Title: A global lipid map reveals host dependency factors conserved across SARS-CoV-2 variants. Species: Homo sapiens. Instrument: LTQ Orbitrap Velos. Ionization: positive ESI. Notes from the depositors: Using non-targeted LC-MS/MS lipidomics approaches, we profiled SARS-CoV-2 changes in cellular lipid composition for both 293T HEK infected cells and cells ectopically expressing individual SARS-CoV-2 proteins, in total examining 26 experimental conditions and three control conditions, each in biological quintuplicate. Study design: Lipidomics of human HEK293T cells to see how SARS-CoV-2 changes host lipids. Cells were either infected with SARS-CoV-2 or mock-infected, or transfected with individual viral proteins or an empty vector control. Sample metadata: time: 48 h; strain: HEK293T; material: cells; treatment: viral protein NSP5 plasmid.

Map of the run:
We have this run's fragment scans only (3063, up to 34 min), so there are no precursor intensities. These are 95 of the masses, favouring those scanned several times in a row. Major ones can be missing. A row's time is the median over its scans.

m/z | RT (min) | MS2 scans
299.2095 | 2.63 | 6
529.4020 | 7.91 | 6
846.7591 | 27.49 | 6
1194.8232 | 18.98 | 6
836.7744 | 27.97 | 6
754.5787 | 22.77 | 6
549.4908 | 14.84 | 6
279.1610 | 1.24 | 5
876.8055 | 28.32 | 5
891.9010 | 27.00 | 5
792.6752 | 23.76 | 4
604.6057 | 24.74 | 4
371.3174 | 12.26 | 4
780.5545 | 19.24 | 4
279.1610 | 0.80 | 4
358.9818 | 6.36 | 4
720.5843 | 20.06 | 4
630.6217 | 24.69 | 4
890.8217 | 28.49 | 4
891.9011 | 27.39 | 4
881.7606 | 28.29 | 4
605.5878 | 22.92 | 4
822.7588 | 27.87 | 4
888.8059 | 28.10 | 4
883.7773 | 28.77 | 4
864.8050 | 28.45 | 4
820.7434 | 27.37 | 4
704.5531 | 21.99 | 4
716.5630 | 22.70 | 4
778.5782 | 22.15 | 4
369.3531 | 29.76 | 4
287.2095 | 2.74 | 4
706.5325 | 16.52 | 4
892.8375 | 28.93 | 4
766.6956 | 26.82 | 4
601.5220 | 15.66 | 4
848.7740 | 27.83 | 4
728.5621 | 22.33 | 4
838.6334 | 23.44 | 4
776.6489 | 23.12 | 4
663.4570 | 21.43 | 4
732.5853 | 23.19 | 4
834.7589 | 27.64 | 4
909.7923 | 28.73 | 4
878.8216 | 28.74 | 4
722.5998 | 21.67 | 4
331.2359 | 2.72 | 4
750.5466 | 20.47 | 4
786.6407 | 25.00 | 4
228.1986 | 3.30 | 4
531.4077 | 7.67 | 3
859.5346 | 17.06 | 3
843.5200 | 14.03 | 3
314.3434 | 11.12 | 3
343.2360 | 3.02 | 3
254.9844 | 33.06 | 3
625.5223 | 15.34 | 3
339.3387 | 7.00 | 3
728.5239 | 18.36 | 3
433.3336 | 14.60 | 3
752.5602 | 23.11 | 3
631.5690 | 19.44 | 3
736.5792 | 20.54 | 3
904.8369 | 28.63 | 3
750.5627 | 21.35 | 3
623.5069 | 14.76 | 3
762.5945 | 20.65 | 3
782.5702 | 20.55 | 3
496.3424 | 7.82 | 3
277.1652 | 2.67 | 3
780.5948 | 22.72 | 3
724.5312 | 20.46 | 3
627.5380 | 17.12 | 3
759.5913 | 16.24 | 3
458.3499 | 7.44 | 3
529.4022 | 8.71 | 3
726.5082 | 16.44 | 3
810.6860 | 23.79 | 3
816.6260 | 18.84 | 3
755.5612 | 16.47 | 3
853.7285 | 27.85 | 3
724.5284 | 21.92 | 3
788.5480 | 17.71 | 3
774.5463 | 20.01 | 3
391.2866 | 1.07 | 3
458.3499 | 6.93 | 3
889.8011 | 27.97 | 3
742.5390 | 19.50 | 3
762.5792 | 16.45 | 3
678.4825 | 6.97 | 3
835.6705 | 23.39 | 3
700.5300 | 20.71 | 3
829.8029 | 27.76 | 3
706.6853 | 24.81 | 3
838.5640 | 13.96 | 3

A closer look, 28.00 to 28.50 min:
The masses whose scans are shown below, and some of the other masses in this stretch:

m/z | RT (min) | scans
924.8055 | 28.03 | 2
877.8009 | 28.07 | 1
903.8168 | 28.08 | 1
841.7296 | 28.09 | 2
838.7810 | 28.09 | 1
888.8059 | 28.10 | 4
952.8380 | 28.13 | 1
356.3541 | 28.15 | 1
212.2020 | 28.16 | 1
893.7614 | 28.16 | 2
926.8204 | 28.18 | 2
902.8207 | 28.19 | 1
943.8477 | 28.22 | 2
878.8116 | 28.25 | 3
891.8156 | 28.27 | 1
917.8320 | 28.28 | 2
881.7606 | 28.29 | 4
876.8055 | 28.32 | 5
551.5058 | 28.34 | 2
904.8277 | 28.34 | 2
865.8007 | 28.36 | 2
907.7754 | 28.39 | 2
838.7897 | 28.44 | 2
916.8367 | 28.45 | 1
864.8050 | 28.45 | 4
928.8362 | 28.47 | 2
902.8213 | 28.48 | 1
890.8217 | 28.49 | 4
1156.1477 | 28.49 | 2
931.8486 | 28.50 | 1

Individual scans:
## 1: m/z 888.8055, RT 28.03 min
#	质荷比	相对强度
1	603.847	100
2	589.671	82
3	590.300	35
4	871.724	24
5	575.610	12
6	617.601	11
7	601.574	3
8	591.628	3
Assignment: Best ion formula, uncertain: C56H106NO6+. Some main peaks are unassigned, so the spectrum may be mixed.

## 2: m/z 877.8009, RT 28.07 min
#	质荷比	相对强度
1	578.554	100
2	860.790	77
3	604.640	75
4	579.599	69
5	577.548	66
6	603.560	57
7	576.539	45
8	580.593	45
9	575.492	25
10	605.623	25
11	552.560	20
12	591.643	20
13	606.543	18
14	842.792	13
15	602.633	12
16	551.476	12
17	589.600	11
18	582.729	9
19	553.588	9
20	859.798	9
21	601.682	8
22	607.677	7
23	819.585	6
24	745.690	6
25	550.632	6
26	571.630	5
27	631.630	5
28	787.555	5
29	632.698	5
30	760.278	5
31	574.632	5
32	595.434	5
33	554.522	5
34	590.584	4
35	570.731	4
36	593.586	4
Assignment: Best ion formula, uncertain: C54H105N2O6+. A better scan would help confirm this. Confidence 0.72.
Peaks:
550.632 C38H80N+
574.632 C40H80N+
576.539 C37H70NO3+
578.554 C37H72NO3+
603.560 C36H75O6+
604.640 C41H82NO+
607.677 C42H87O+
745.690 C52H89O2+

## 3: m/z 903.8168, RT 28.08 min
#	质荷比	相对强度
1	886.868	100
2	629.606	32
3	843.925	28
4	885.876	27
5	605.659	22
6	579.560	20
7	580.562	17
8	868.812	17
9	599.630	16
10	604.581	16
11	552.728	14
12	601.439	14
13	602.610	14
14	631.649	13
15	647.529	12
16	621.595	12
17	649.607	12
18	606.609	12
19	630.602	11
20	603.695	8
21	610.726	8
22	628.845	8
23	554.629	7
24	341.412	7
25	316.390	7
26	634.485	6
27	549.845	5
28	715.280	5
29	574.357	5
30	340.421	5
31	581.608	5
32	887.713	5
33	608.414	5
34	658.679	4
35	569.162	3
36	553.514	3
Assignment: Best ion formula, uncertain: C56H107N2O6+. Another ion of the same compound would help confirm this.

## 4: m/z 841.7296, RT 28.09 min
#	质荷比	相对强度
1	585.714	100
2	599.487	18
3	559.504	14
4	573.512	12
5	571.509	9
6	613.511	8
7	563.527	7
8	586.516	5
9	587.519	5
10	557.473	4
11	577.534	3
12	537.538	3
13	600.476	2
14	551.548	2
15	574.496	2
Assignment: Composition C52H98NaO6+; not identified further. A better scan would help confirm this.

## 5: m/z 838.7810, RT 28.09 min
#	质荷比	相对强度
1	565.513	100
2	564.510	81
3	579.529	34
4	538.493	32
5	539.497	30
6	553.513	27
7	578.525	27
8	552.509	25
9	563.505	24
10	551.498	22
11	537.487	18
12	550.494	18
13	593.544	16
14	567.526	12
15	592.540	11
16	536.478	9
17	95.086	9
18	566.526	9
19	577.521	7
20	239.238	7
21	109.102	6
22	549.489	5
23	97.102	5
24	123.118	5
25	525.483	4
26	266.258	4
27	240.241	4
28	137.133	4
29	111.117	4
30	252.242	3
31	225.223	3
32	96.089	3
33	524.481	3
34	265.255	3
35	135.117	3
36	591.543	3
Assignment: Best ion formula, uncertain: C52H102NO6+. What was isolated is the M+2 isotope of that ion.

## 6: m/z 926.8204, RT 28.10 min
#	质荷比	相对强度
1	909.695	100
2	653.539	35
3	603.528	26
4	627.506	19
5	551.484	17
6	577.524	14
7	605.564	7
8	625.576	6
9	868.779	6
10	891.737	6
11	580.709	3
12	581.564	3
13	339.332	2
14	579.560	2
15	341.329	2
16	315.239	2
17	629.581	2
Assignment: Best ion formula, uncertain: C59H108NO6+. Some main peaks are unassigned, so the spectrum may be mixed.

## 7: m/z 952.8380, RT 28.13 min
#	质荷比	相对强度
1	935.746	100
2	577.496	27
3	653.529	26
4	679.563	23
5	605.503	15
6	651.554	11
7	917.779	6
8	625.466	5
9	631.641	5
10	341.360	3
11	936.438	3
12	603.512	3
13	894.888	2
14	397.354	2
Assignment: Composition C61H110NO6+; not identified further. A better scan would help confirm this. Some main peaks are unassigned, so the spectrum may be mixed.

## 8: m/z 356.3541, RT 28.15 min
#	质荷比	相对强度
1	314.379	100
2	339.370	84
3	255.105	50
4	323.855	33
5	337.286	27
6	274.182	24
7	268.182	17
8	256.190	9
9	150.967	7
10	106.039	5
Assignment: Best ion formula, uncertain: C22H46NO2+.

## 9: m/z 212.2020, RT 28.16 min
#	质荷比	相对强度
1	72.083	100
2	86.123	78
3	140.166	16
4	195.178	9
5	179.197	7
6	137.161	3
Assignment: Best ion formula, uncertain: C13H26NO+. Some main peaks are unassigned, so the spectrum may be mixed.

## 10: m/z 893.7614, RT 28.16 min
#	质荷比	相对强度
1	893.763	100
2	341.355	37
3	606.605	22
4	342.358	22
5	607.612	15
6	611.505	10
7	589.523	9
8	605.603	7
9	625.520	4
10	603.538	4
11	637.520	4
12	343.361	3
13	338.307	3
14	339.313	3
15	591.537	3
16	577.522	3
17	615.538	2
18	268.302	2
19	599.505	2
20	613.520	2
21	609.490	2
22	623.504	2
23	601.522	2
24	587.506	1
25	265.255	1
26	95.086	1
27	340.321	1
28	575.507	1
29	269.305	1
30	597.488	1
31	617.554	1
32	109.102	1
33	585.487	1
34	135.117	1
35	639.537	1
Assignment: Best ion formula, uncertain: C56H102NaO6+.

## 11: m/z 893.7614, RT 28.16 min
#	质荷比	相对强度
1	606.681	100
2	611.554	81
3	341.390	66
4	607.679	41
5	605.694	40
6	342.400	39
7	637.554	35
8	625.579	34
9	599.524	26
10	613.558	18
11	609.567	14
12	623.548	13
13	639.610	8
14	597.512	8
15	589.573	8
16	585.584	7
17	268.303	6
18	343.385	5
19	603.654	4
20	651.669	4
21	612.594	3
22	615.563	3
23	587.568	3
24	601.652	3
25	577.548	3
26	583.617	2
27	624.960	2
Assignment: Best ion formula, uncertain: C56H102NaO6+. A better scan would help confirm this.

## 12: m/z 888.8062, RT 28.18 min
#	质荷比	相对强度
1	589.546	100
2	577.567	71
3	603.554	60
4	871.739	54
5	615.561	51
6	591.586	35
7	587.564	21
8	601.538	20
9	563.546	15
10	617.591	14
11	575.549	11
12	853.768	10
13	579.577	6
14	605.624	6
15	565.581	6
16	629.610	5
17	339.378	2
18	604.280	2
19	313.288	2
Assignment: Best ion formula, uncertain: C56H106NO6+. A better scan would help confirm this.

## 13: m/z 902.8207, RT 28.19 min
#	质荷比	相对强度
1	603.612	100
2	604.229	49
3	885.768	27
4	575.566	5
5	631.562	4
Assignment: Best ion formula, uncertain: C57H108NO6+.
Peaks:
603.612 C41H79O2+

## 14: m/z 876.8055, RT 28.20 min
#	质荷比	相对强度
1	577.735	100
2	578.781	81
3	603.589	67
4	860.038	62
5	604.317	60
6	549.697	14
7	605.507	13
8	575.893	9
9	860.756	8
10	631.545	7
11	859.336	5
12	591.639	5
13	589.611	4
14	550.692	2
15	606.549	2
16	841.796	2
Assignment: Best ion formula, uncertain: C55H106NO6+. Some main peaks are unassigned, so the spectrum may be mixed.

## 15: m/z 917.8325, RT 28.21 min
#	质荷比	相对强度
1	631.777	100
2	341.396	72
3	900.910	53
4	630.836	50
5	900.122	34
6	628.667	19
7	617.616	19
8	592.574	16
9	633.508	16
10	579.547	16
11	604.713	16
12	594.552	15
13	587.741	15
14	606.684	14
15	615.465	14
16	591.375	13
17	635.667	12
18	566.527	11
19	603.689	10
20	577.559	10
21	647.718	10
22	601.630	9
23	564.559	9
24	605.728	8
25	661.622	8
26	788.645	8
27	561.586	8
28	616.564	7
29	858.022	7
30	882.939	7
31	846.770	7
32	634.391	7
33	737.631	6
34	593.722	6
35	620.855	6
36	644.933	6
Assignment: Best ion formula, uncertain: C57H109N2O6+. Another ion of the same compound would help confirm this.

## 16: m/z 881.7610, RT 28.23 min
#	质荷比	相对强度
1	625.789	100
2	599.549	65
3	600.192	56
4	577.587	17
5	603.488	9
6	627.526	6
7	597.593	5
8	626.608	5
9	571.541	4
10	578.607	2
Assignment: Composition C55H102NaO6+; not identified further. A better scan would help confirm this. Some main peaks are unassigned, so the spectrum may be mixed.

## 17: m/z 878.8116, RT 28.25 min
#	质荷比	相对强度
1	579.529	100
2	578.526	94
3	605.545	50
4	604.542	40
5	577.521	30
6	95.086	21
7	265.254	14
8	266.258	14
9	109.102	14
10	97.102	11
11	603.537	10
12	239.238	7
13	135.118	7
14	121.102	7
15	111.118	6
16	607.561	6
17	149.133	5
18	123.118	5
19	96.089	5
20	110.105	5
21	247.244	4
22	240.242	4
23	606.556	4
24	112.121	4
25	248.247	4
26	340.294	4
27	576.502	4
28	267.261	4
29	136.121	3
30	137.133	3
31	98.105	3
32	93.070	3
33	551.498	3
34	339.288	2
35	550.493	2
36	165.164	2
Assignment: Best ion formula, uncertain: C55H106NO6+. What was isolated is the M+2 isotope of that ion.

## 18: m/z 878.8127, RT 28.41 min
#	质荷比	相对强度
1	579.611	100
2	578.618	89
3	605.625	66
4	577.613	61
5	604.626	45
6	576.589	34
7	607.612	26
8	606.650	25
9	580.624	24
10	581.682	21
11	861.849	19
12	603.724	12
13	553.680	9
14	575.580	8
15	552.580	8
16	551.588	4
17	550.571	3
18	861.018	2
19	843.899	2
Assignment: Composition C55H106NO6+; not identified further. What was isolated is the M+2 isotope of that ion.

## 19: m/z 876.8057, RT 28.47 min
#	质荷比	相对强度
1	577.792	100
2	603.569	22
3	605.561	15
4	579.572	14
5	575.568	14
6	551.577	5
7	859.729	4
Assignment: Best ion formula, uncertain: C55H106NO6+. Some main peaks are unassigned, so the spectrum may be mixed.

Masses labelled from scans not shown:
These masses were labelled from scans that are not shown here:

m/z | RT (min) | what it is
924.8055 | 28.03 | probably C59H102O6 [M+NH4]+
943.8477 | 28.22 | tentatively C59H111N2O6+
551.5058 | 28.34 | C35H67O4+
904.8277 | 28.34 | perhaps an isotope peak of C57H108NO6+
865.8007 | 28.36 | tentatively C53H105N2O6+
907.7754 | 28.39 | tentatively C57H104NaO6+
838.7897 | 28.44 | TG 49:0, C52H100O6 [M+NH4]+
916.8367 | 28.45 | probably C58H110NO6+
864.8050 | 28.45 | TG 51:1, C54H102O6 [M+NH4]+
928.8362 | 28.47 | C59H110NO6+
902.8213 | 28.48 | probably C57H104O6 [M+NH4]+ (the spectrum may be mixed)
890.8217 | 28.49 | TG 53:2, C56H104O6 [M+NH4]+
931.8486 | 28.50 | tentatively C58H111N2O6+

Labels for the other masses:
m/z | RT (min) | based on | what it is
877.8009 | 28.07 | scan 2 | tentatively C54H105N2O6+
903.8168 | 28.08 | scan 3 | tentatively C56H107N2O6+
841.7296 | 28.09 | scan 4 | probably C52H98NaO6+
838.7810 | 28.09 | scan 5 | perhaps an isotope peak of C52H102NO6+
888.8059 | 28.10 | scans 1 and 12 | tentatively C56H106NO6+ (the spectrum may be mixed)
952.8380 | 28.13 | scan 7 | probably C61H110NO6+ (the spectrum may be mixed)
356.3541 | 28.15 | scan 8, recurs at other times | tentatively C22H46NO2+ (perhaps background, or a peak's tail)
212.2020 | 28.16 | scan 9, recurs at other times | tentatively C13H26NO+ (the spectrum may be mixed) (perhaps background, or a peak's tail)
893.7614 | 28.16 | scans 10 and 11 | tentatively C56H102NaO6+
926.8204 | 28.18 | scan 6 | tentatively C59H108NO6+ (the spectrum may be mixed)
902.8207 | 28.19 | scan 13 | tentatively C57H108NO6+
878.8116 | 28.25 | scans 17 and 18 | perhaps an isotope peak of C55H106NO6+
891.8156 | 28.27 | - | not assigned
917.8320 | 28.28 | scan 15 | tentatively C57H109N2O6+
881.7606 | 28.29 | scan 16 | probably C55H102NaO6+ (the spectrum may be mixed)
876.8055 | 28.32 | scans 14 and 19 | tentatively C55H106NO6+ (the spectrum may be mixed)
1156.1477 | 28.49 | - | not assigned